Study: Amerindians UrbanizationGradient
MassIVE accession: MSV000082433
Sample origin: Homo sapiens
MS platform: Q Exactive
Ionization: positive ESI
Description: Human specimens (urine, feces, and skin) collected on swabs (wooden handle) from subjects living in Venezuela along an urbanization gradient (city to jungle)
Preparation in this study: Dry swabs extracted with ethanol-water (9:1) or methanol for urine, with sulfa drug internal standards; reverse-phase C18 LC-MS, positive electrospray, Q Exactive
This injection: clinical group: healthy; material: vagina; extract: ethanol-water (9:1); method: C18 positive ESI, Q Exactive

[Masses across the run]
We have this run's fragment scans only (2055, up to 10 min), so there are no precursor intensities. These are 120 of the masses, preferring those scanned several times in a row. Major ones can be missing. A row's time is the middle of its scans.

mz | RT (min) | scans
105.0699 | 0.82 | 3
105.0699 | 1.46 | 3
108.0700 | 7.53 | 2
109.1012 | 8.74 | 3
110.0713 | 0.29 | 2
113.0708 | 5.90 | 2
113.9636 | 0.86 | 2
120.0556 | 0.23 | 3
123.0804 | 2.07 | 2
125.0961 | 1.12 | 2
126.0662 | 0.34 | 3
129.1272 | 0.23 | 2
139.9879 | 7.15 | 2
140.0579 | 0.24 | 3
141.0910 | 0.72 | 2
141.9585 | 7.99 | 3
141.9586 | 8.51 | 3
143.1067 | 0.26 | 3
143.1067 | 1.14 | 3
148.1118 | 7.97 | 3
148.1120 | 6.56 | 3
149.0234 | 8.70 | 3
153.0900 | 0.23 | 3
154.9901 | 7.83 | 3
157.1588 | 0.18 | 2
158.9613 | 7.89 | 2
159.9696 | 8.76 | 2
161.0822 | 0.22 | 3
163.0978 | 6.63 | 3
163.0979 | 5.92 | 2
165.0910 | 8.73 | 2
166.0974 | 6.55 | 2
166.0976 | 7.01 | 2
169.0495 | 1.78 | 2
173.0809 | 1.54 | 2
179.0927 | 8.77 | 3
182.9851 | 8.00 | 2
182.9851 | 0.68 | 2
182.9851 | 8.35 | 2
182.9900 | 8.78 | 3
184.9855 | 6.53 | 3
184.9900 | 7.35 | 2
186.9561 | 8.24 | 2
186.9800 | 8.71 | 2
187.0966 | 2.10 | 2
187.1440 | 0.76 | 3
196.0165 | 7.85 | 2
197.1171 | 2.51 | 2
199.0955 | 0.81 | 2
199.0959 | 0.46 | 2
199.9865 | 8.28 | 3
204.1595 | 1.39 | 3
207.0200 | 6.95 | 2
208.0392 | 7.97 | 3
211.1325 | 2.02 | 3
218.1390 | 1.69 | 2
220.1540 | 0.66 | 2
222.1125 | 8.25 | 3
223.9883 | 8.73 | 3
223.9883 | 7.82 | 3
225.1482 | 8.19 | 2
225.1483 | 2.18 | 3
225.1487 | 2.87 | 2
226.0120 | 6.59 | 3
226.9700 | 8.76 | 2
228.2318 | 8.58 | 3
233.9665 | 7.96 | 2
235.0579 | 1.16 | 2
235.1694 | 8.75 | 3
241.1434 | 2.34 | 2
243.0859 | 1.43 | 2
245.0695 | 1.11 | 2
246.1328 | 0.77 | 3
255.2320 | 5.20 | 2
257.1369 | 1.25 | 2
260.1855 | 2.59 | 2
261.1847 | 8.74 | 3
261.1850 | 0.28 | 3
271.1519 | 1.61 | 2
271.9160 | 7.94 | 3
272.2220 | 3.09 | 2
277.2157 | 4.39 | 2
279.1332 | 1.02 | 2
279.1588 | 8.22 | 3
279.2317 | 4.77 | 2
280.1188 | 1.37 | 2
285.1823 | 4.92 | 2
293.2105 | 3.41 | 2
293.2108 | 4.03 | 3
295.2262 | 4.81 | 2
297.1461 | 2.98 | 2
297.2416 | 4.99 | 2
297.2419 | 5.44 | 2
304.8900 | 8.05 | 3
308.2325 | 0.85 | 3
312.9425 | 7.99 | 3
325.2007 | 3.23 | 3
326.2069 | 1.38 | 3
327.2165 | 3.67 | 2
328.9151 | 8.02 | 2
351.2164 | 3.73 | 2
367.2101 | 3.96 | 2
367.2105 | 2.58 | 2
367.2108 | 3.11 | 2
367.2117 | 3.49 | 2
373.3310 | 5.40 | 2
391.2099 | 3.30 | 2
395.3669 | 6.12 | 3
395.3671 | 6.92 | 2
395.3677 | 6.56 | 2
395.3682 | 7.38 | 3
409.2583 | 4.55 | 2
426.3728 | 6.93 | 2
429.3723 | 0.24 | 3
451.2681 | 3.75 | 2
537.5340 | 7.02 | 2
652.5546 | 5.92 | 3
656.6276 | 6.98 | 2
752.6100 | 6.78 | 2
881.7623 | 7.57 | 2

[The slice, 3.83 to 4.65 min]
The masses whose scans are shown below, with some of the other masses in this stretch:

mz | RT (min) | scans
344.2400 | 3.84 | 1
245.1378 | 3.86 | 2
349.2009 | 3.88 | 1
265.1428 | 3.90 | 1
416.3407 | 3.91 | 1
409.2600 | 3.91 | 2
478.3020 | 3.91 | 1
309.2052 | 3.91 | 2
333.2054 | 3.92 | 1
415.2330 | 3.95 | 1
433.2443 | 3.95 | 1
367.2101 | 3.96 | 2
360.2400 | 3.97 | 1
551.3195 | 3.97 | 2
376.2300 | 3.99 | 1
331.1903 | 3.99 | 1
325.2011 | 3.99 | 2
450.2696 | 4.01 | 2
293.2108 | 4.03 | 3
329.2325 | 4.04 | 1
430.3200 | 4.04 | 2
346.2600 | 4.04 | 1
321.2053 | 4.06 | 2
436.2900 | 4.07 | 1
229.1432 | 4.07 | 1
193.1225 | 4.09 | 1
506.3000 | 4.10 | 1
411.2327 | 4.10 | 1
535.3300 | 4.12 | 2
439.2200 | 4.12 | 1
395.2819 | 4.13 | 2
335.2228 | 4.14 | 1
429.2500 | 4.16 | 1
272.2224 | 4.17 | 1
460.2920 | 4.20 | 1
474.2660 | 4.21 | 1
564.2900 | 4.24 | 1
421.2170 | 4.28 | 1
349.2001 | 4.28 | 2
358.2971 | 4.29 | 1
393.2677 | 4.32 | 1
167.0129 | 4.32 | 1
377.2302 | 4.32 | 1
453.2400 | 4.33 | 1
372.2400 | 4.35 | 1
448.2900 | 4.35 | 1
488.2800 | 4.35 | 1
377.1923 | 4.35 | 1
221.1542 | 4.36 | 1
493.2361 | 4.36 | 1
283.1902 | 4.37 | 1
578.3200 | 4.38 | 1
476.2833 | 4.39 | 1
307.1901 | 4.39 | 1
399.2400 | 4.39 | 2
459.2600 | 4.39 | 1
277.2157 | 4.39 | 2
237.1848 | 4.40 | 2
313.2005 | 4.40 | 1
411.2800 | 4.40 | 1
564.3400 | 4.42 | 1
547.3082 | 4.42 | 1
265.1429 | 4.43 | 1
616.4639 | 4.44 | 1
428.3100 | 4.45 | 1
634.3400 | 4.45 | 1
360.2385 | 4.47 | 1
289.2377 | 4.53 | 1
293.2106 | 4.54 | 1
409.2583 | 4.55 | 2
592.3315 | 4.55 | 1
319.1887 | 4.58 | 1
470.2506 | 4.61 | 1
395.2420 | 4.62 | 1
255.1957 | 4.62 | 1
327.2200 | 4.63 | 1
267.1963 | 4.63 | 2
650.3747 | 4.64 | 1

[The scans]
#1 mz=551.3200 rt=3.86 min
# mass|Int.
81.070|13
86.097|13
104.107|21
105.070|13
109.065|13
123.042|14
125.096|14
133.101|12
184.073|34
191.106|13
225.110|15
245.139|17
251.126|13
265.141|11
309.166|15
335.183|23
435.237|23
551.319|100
Fragments with one fitting formula: 105.070 C8H9+, 104.107 C5H14NO+, 86.097 C5H12N+, 81.070 C6H9+. Possible markers: 104.107 (choline). No confident formula. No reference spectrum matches.

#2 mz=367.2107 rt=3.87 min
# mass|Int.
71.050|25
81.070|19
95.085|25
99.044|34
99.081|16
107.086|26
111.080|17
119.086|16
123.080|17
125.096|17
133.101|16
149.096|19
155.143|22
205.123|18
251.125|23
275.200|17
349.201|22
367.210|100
Best ion formula, uncertain: C20H31O6+. This scan alone may not settle the call.
Annotated peaks:
m/z 367.210 C20H31O6+ precursor
m/z 349.201 C20H29O5+ loss of H2O
m/z 275.200 C18H27O2+ loss of C2H4O4
m/z 205.123 C13H17O2+
m/z 155.143 C10H19O+
m/z 149.096 C10H13O+
m/z 119.086 C9H11+
m/z 111.080 C7H11O+
m/z 107.086 C8H11+
m/z 99.081 C6H11O+
m/z 99.044 C5H7O2+
m/z 95.085 C7H11+
m/z 81.070 C6H9+
m/z 71.050 C4H7O+

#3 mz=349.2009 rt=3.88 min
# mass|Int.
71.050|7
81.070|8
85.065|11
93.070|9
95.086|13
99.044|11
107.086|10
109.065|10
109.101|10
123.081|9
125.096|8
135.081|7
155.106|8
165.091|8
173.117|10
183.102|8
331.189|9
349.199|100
Composition C20H29O5+; not identified further. This scan alone may not settle the call.
Annotated peaks:
m/z 349.199 C20H29O5+ precursor
m/z 331.189 C20H27O4+ loss of H2O
m/z 183.102 C10H15O3+
m/z 173.117 C9H17O3+
m/z 165.091 C10H13O2+
m/z 155.106 C9H15O2+
m/z 135.081 C9H11O+
m/z 109.101 C8H13+
m/z 109.065 C7H9O+
m/z 107.086 C8H11+
m/z 99.044 C5H7O2+
m/z 95.086 C7H11+
m/z 93.070 C7H9+
m/z 85.065 C5H9O+
m/z 81.070 C6H9+
m/z 71.050 C4H7O+

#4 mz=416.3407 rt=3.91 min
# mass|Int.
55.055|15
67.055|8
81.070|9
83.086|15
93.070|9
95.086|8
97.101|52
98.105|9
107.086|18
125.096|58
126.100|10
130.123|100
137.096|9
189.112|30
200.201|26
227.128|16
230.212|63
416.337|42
Fragments with one fitting formula: 137.096 C9H13O+, 107.086 C8H11+, 97.101 C7H13+, 95.086 C7H11+, 93.070 C7H9+, 83.086 C6H11+, 81.070 C6H9+, 67.055 C5H7+, 55.055 C4H7+. No confident formula. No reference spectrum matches.

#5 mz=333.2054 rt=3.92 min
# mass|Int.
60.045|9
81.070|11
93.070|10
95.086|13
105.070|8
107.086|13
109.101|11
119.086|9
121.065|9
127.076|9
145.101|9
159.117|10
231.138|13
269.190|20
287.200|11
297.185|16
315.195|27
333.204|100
C20H29O4+; most likely C20H28O4 as [M+H]+. No structure assigned.
Annotated peaks:
m/z 333.204 C20H29O4+ precursor
m/z 315.195 C20H27O3+ loss of H2O
m/z 297.185 C20H25O2+ loss of 2 H2O
m/z 287.200 C19H27O2+ loss of CH2O2
m/z 269.190 C19H25O+ loss of CH2O2 + H2O
m/z 231.138 C15H19O2+
m/z 159.117 C12H15+
m/z 145.101 C11H13+
m/z 127.076 C7H11O2+
m/z 121.065 C8H9O+
m/z 119.086 C9H11+
m/z 109.101 C8H13+
m/z 107.086 C8H11+
m/z 105.070 C8H9+
m/z 95.086 C7H11+
m/z 93.070 C7H9+
m/z 81.070 C6H9+
Structure candidates for C20H28O4 [M+H]+, most likely first:
10% CC(C)(O)c1ccc2c(c1)C(O)CC1C(C)(C(=O)O)CCCC21C
90% none of these

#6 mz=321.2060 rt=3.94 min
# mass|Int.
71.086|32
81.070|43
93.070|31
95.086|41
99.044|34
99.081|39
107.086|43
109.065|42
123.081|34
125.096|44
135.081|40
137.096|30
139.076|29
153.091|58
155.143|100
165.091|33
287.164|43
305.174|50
C19H29O4+; most likely C19H28O4 as [M+H]+. No structure assigned.
Annotated peaks:
m/z 305.174 C18H25O4+ loss of CH4
m/z 287.164 C18H23O3+
m/z 165.091 C10H13O2+
m/z 155.143 C10H19O+
m/z 153.091 C9H13O2+
m/z 139.076 C8H11O2+
m/z 137.096 C9H13O+
m/z 135.081 C9H11O+
m/z 109.065 C7H9O+
m/z 107.086 C8H11+
m/z 99.081 C6H11O+
m/z 99.044 C5H7O2+
m/z 95.086 C7H11+
m/z 93.070 C7H9+
m/z 81.070 C6H9+
m/z 71.086 C5H11+

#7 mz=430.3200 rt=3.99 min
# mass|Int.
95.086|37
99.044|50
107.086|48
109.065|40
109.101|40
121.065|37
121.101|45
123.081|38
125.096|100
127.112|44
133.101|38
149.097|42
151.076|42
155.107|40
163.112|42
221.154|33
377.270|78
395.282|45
Neutral losses: H2O + NH3 to 395.282. Fragments with one fitting formula: 149.097 C10H13O+, 109.101 C8H13+, 107.086 C8H11+, 95.086 C7H11+. No confident formula. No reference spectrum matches.

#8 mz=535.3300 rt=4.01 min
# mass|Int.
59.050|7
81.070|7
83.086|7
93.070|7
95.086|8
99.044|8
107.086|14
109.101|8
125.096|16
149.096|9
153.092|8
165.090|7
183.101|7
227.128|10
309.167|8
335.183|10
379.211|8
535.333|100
Fragments with one fitting formula: 109.101 C8H13+, 107.086 C8H11+, 95.086 C7H11+, 93.070 C7H9+, 83.086 C6H11+, 81.070 C6H9+, 59.050 C3H7O+. No confident formula. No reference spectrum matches.

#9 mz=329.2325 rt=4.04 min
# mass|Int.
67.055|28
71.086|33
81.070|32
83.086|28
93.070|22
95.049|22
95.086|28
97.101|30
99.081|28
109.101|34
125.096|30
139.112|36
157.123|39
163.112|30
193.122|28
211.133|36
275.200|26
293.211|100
C18H33O5+; most likely C18H32O5 as [M+H]+. No structure assigned.
Annotated peaks:
m/z 293.211 C18H29O3+ loss of 2 H2O
m/z 275.200 C18H27O2+ loss of 3 H2O
m/z 211.133 C12H19O3+
m/z 163.112 C11H15O+
m/z 157.123 C9H17O2+
m/z 139.112 C9H15O+
m/z 109.101 C8H13+
m/z 99.081 C6H11O+
m/z 97.101 C7H13+
m/z 95.086 C7H11+
m/z 95.049 C6H7O+
m/z 93.070 C7H9+
m/z 83.086 C6H11+
m/z 81.070 C6H9+
m/z 71.086 C5H11+
m/z 67.055 C5H7+

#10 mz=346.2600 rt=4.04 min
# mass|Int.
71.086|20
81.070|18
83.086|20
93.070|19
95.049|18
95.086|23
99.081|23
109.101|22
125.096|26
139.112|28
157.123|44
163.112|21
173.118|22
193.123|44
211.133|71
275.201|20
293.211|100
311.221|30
Appears at about the same time as scan 9, and the two masses fit one molecule, C18H32O5, as [M+H]+ there and [M+NH4]+ here. The ion is then C18H36NO5+.
Annotated peaks:
m/z 311.221 C18H31O4+ loss of H2O + NH3
m/z 293.211 C18H29O3+ loss of 2 H2O + NH3
m/z 275.201 C18H27O2+
m/z 173.118 C9H17O3+
m/z 163.112 C11H15O+
m/z 157.123 C9H17O2+
m/z 139.112 C9H15O+
m/z 109.101 C8H13+
m/z 99.081 C6H11O+
m/z 95.086 C7H11+
m/z 95.049 C6H7O+
m/z 93.070 C7H9+
m/z 83.086 C6H11+
m/z 81.070 C6H9+
m/z 71.086 C5H11+

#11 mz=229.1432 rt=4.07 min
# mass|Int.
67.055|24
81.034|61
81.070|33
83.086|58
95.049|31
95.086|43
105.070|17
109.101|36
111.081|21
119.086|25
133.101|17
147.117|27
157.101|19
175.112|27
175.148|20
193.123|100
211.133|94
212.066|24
Composition C12H21O4+; not identified further.
Annotated peaks:
m/z 211.133 C12H19O3+ loss of H2O
m/z 193.123 C12H17O2+ loss of 2 H2O
m/z 175.112 C12H15O+ loss of 3 H2O
m/z 157.101 C12H13+
m/z 147.117 C11H15+
m/z 119.086 C9H11+
m/z 111.081 C7H11O+
m/z 109.101 C8H13+
m/z 105.070 C8H9+
m/z 95.086 C7H11+
m/z 95.049 C6H7O+
m/z 83.086 C6H11+
m/z 81.070 C6H9+
m/z 81.034 C5H5O+
m/z 67.055 C5H7+

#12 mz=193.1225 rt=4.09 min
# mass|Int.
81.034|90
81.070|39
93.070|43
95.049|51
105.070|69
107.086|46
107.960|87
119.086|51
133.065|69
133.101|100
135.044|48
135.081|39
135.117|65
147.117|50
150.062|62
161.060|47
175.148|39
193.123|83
Composition C12H17O2+; not identified further.
Annotated peaks:
m/z 193.123 C12H17O2+ precursor
m/z 147.117 C11H15+ loss of CH2O2
m/z 135.117 C10H15+ loss of C2H2O2
m/z 135.081 C9H11O+ loss of C3H6O
m/z 135.044 C8H7O2+ loss of C4H10
m/z 133.065 C9H9O+ loss of C3H8O
m/z 119.086 C9H11+ loss of C3H6O2
m/z 107.086 C8H11+ loss of C4H6O2
m/z 105.070 C8H9+ loss of C4H8O2
m/z 95.049 C6H7O+ loss of C6H10O
m/z 93.070 C7H9+
m/z 81.070 C6H9+
m/z 81.034 C5H5O+

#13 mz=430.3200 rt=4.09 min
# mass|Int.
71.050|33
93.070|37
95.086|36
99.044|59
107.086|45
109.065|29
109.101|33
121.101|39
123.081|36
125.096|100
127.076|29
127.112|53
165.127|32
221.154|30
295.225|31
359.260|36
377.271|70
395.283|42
Neutral losses: H2O + NH3 to 395.283. Fragments with one fitting formula: 127.112 C8H15O+, 127.076 C7H11O2+, 109.101 C8H13+, 109.065 C7H9O+, 107.086 C8H11+, 99.044 C5H7O2+, 95.086 C7H11+, 93.070 C7H9+, 71.050 C4H7O+. No confident formula. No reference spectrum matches.

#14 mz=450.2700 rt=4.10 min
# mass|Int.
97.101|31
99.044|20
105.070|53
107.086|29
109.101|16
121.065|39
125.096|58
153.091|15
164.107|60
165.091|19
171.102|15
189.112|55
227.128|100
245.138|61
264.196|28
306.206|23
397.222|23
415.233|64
Composition C21H40NO9+; not identified further. Class: Glycerolipids. This scan alone may not settle the call.
Annotated peaks:
m/z 415.233 C21H35O8+ loss of H2O + NH3
m/z 397.222 C21H33O7+ loss of 2 H2O + NH3
m/z 306.206 C18H28NO3+
m/z 245.138 C12H21O5+
m/z 227.128 C12H19O4+
m/z 189.112 C9H17O4+
m/z 171.102 C9H15O3+
m/z 165.091 C10H13O2+
m/z 164.107 C10H14NO+
m/z 153.091 C9H13O2+
m/z 121.065 C8H9O+
m/z 109.101 C8H13+
m/z 107.086 C8H11+
m/z 105.070 C8H9+
m/z 99.044 C5H7O2+
m/z 97.101 C7H13+

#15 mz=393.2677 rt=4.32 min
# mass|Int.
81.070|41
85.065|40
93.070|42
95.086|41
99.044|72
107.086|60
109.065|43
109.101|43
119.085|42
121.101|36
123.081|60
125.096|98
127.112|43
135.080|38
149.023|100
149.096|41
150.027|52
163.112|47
Ranked ion formulas (unconfirmed): C20H41O5S+, score 0.64. Top candidate: [M+H]+ of C20H40O5S. If C20H41O5S+: fragments: 163.112 C11H15O+, 149.096 C10H13O+, 135.080 C9H11O+, 127.112 C8H15O+, 119.085 C9H11+, 109.101 C8H13+, 109.065 C7H9O+, 107.086 C8H11+, 99.044 C5H7O2+, 95.086 C7H11+, 93.070 C7H9+, 85.065 C5H9O+, 81.070 C6H9+. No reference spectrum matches.

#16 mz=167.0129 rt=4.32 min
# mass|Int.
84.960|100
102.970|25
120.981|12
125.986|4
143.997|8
Reads as inorganic or metal-containing ion.

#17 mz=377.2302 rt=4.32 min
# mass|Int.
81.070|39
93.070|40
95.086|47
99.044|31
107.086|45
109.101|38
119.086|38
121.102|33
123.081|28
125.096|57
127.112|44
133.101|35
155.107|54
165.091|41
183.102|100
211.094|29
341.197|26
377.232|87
Best ion formula, uncertain: C22H33O5+. This scan alone may not settle the call.
Annotated peaks:
m/z 377.232 C22H33O5+ precursor
m/z 183.102 C10H15O3+
m/z 165.091 C10H13O2+
m/z 155.107 C9H15O2+
m/z 127.112 C8H15O+
m/z 119.086 C9H11+
m/z 109.101 C8H13+
m/z 107.086 C8H11+
m/z 99.044 C5H7O2+
m/z 95.086 C7H11+
m/z 93.070 C7H9+
m/z 81.070 C6H9+

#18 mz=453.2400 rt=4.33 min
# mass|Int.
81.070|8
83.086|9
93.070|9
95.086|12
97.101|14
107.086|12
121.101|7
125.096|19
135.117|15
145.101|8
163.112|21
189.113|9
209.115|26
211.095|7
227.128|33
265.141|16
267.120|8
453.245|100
Fragments with one fitting formula: 145.101 C11H13+, 135.117 C10H15+, 107.086 C8H11+, 97.101 C7H13+, 95.086 C7H11+, 93.070 C7H9+, 83.086 C6H11+, 81.070 C6H9+. No confident formula. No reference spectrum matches.

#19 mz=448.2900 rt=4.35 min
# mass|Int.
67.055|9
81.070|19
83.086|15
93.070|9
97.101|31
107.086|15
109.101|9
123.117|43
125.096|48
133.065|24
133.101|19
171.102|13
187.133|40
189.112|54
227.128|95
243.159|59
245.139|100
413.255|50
Best ion formula, uncertain: C22H42NO8+.
Annotated peaks:
m/z 413.255 C22H37O7+ loss of H2O + NH3
m/z 245.139 C12H21O5+
m/z 243.159 C13H23O4+
m/z 227.128 C12H19O4+
m/z 189.112 C9H17O4+
m/z 187.133 C10H19O3+
m/z 171.102 C9H15O3+
m/z 133.065 C9H9O+
m/z 123.117 C9H15+
m/z 109.101 C8H13+
m/z 107.086 C8H11+
m/z 97.101 C7H13+
m/z 93.070 C7H9+
m/z 83.086 C6H11+
m/z 81.070 C6H9+
m/z 67.055 C5H7+

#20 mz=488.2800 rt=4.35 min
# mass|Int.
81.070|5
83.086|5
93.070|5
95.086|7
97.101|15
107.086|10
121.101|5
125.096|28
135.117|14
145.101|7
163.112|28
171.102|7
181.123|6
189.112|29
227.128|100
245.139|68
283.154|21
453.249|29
Fragments with one fitting formula: 163.112 C11H15O+, 145.101 C11H13+, 135.117 C10H15+, 107.086 C8H11+, 97.101 C7H13+, 95.086 C7H11+, 93.070 C7H9+, 83.086 C6H11+, 81.070 C6H9+. No confident formula. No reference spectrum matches.

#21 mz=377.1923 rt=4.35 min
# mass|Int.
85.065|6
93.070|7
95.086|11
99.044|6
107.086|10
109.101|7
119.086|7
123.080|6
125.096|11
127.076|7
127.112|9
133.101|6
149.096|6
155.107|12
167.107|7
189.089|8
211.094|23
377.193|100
Best ion formula, uncertain: C19H30NaO6+. This ion alone may not settle the call.
Annotated peaks:
m/z 377.193 C19H30NaO6+ precursor
m/z 211.094 C9H16NaO4+
m/z 189.089 C10H14NaO2+
m/z 167.107 C10H15O2+
m/z 155.107 C9H15O2+
m/z 149.096 C10H13O+
m/z 127.112 C8H15O+
m/z 127.076 C7H11O2+
m/z 119.086 C9H11+
m/z 109.101 C8H13+
m/z 107.086 C8H11+
m/z 99.044 C5H7O2+
m/z 95.086 C7H11+
m/z 93.070 C7H9+
m/z 85.065 C5H9O+

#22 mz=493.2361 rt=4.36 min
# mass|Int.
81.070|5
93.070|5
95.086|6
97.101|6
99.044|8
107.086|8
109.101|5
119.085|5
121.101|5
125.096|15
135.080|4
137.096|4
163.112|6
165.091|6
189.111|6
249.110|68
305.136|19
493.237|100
Fragments with one fitting formula: 119.085 C9H11+, 109.101 C8H13+, 107.086 C8H11+, 99.044 C5H7O2+, 97.101 C7H13+, 95.086 C7H11+, 93.070 C7H9+, 81.070 C6H9+. No confident formula. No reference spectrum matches.

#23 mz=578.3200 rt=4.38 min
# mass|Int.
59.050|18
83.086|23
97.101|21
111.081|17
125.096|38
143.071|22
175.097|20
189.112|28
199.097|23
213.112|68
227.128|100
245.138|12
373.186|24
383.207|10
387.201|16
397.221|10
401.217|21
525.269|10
Best ion formula, uncertain: C27H48NO12+.
Annotated peaks:
m/z 525.269 C27H41O10+ loss of 2 H2O + NH3
m/z 401.217 C20H33O8+
m/z 397.221 C21H33O7+
m/z 387.201 C19H31O8+
m/z 383.207 C20H31O7+
m/z 373.186 C18H29O8+
m/z 245.138 C12H21O5+
m/z 227.128 C12H19O4+
m/z 213.112 C11H17O4+
m/z 199.097 C10H15O4+
m/z 189.112 C9H17O4+
m/z 175.097 C8H15O4+
m/z 143.071 C7H11O3+
m/z 111.081 C7H11O+
m/z 97.101 C7H13+
m/z 83.086 C6H11+
m/z 59.050 C3H7O+

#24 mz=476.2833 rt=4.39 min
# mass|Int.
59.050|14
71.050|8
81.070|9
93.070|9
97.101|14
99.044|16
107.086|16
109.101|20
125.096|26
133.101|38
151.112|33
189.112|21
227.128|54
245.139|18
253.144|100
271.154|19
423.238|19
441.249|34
C23H42NO9+; most likely C23H38O9 as [M+NH4]+. No structure assigned. This scan alone may not settle the call.
Annotated peaks:
m/z 441.249 C23H37O8+ loss of H2O + NH3
m/z 423.238 C23H35O7+ loss of 2 H2O + NH3
m/z 271.154 C14H23O5+
m/z 253.144 C14H21O4+
m/z 245.139 C12H21O5+
m/z 227.128 C12H19O4+
m/z 189.112 C9H17O4+
m/z 151.112 C10H15O+
m/z 109.101 C8H13+
m/z 107.086 C8H11+
m/z 99.044 C5H7O2+
m/z 97.101 C7H13+
m/z 93.070 C7H9+
m/z 81.070 C6H9+
m/z 71.050 C4H7O+
m/z 59.050 C3H7O+

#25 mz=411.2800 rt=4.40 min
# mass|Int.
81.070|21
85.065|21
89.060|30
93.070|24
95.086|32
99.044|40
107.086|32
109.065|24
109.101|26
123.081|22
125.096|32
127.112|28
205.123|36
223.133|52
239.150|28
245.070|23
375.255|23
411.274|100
Fragments with one fitting formula: 127.112 C8H15O+, 109.101 C8H13+, 107.086 C8H11+, 95.086 C7H11+, 93.070 C7H9+, 89.060 C4H9O2+, 85.065 C5H9O+, 81.070 C6H9+. Possible markers: 89.060 (polyethylene glycol unit). No confident formula. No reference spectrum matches.

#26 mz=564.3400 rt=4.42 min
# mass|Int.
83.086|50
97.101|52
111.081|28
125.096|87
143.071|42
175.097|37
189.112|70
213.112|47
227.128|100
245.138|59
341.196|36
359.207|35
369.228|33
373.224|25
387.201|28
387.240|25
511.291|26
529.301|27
Best ion formula, uncertain: C27H50NO11+.
Annotated peaks:
m/z 529.301 C27H45O10+ loss of H2O + NH3
m/z 511.291 C27H43O9+ loss of 2 H2O + NH3
m/z 387.240 C20H35O7+
m/z 387.201 C19H31O8+
m/z 373.224 C19H33O7+
m/z 369.228 C20H33O6+
m/z 359.207 C18H31O7+
m/z 341.196 C18H29O6+
m/z 245.138 C12H21O5+
m/z 227.128 C12H19O4+
m/z 213.112 C11H17O4+
m/z 189.112 C9H17O4+
m/z 175.097 C8H15O4+
m/z 143.071 C7H11O3+
m/z 111.081 C7H11O+
m/z 97.101 C7H13+
m/z 83.086 C6H11+

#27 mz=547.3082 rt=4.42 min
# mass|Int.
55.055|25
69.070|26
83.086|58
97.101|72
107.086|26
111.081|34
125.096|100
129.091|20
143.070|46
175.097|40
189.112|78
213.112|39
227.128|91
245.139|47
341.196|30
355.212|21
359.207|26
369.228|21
Best ion formula, uncertain: C27H47O11+.
Annotated peaks:
m/z 369.228 C20H33O6+
m/z 359.207 C18H31O7+
m/z 355.212 C19H31O6+
m/z 341.196 C18H29O6+
m/z 245.139 C12H21O5+
m/z 227.128 C12H19O4+
m/z 213.112 C11H17O4+
m/z 189.112 C9H17O4+
m/z 175.097 C8H15O4+
m/z 143.070 C7H11O3+
m/z 129.091 C7H13O2+
m/z 111.081 C7H11O+
m/z 107.086 C8H11+
m/z 97.101 C7H13+
m/z 83.086 C6H11+
m/z 69.070 C5H9+
m/z 55.055 C4H7+

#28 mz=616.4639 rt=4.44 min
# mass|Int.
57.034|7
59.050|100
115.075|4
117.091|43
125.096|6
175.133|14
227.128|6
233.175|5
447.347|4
Likely PPG (10), CC(O)COC(C)COC(C)COC(C)COC(C)COC(C)COC(C)COC(C)COC(C)COC(C)CO (C30H62O11, [M+NH4]+). Class: Organooxygen compounds.
Annotated peaks:
m/z 233.175 C12H25O4+
m/z 227.128 C12H19O4+
m/z 175.133 C9H19O3+
m/z 117.091 C6H13O2+
m/z 59.050 C3H7O+
m/z 57.034 C3H5O+
Structure candidates for C30H62O11 [M+NH4]+, most likely first:
79% PPG (10), CC(O)COC(C)COC(C)COC(C)COC(C)COC(C)COC(C)COC(C)COC(C)COC(C)CO
6% CC(O)COC(C)COC(C)COC(C)COC(C)COCC(C)OCC(C)OCC(C)OCC(C)OCC(C)O
15% none of these

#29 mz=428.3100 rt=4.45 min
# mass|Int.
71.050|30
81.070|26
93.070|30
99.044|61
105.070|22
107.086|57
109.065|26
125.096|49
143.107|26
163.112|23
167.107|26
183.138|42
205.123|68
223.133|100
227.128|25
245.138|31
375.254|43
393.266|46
Fragments with one fitting formula: 163.112 C11H15O+, 143.107 C8H15O2+, 109.065 C7H9O+, 107.086 C8H11+, 105.070 C8H9+, 99.044 C5H7O2+, 93.070 C7H9+, 81.070 C6H9+, 71.050 C4H7O+. No confident formula. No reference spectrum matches.

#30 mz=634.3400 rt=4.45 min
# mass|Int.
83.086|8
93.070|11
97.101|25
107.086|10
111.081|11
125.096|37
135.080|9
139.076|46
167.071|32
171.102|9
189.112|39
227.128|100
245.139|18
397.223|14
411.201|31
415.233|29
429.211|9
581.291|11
Best ion formula, uncertain: C30H52NO13+.
Annotated peaks:
m/z 429.211 C21H33O9+
m/z 415.233 C21H35O8+
m/z 411.201 C21H31O8+
m/z 397.223 C21H33O7+
m/z 245.139 C12H21O5+
m/z 227.128 C12H19O4+
m/z 189.112 C9H17O4+
m/z 171.102 C9H15O3+
m/z 167.071 C9H11O3+
m/z 139.076 C8H11O2+
m/z 135.080 C9H11O+
m/z 111.081 C7H11O+
m/z 107.086 C8H11+
m/z 97.101 C7H13+
m/z 93.070 C7H9+
m/z 83.086 C6H11+

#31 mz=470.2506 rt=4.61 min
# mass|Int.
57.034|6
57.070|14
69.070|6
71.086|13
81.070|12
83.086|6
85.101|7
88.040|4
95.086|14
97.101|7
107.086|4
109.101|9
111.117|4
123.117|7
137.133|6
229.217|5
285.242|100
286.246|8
Composition C20H41NO9P+; not identified further. Class: Glycerophospholipids.
Annotated peaks:
m/z 285.242 C17H33O3+
m/z 229.217 C14H29O2+
m/z 137.133 C10H17+
m/z 123.117 C9H15+
m/z 109.101 C8H13+
m/z 97.101 C7H13+
m/z 95.086 C7H11+
m/z 85.101 C6H13+
m/z 83.086 C6H11+
m/z 81.070 C6H9+
m/z 71.086 C5H11+
m/z 69.070 C5H9+
m/z 57.070 C4H9+
m/z 57.034 C3H5O+

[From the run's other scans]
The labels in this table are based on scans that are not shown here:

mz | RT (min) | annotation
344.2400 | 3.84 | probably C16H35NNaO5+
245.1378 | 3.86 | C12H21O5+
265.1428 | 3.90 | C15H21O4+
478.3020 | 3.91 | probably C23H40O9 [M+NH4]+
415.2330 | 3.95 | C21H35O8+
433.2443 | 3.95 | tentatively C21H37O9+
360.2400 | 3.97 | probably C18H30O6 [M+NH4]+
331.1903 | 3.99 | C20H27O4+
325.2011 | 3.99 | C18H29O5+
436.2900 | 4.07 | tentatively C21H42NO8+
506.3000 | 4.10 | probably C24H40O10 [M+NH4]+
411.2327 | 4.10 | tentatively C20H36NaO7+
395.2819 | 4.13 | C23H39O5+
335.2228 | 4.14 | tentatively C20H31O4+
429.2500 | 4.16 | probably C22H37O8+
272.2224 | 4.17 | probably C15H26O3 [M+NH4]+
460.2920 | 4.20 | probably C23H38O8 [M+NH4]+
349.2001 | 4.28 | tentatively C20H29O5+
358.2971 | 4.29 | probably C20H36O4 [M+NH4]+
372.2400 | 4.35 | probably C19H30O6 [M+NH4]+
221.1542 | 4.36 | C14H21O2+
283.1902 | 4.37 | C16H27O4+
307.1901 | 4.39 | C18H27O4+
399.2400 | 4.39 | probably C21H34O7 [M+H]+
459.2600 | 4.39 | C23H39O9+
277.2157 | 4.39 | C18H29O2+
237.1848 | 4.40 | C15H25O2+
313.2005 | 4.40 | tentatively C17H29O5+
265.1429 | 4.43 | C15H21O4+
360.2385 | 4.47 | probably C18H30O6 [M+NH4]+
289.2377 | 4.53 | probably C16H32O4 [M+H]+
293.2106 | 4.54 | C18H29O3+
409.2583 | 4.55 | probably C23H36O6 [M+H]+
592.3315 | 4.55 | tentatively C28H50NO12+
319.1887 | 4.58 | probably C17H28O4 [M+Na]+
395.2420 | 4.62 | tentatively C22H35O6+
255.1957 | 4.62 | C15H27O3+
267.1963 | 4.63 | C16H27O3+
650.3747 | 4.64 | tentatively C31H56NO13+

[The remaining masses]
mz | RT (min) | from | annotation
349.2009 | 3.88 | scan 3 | probably C20H29O5+
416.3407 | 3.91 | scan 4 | no label
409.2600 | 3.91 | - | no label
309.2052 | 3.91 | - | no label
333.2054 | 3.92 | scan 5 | probably C20H28O4 [M+H]+
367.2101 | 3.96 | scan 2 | tentatively C20H31O6+
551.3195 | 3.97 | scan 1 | no label
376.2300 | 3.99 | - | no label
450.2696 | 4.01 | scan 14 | probably C21H40NO9+
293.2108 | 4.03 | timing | probably [M+H-2H2O]+ of the molecule that gives 329.2325 (C18H32O5)
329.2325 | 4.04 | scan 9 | probably C18H32O5 [M+H]+
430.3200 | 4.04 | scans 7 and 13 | no label
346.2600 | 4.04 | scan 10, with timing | probably [M+NH4]+ of the molecule that gives 329.2325 (C18H32O5)
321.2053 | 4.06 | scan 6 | probably C19H28O4 [M+H]+
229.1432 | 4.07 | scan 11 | C12H21O4+
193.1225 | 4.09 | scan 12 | C12H17O2+
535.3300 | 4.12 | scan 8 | no label
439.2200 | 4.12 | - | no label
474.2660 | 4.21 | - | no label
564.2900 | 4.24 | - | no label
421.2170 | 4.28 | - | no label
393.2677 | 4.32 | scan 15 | no label
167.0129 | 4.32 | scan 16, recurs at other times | probably an inorganic or metal-containing ion (perhaps background, or a peak's tail)
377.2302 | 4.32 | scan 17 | tentatively C22H33O5+
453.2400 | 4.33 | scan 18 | no label
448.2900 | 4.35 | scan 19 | tentatively C22H42NO8+
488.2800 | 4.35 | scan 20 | no label
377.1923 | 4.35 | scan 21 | tentatively C19H30NaO6+
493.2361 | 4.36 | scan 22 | no label
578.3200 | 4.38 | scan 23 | tentatively C27H48NO12+
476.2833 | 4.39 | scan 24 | probably C23H38O9 [M+NH4]+
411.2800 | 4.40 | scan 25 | no label
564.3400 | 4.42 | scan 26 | tentatively C27H50NO11+
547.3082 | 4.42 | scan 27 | tentatively C27H47O11+
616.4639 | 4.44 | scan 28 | likely PPG (10), C30H62O11 [M+NH4]+, usually a lab contaminant
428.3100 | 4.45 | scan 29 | no label
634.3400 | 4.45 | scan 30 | tentatively C30H52NO13+
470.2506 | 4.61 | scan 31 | C20H41NO9P+
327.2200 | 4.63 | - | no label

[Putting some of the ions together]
- At 4.04 min, 3 masses probably come from one molecule, C18H32O5: 329.2325 [M+H]+, 346.2600 [M+NH4]+ and 293.2108 [M+H-2H2O]+.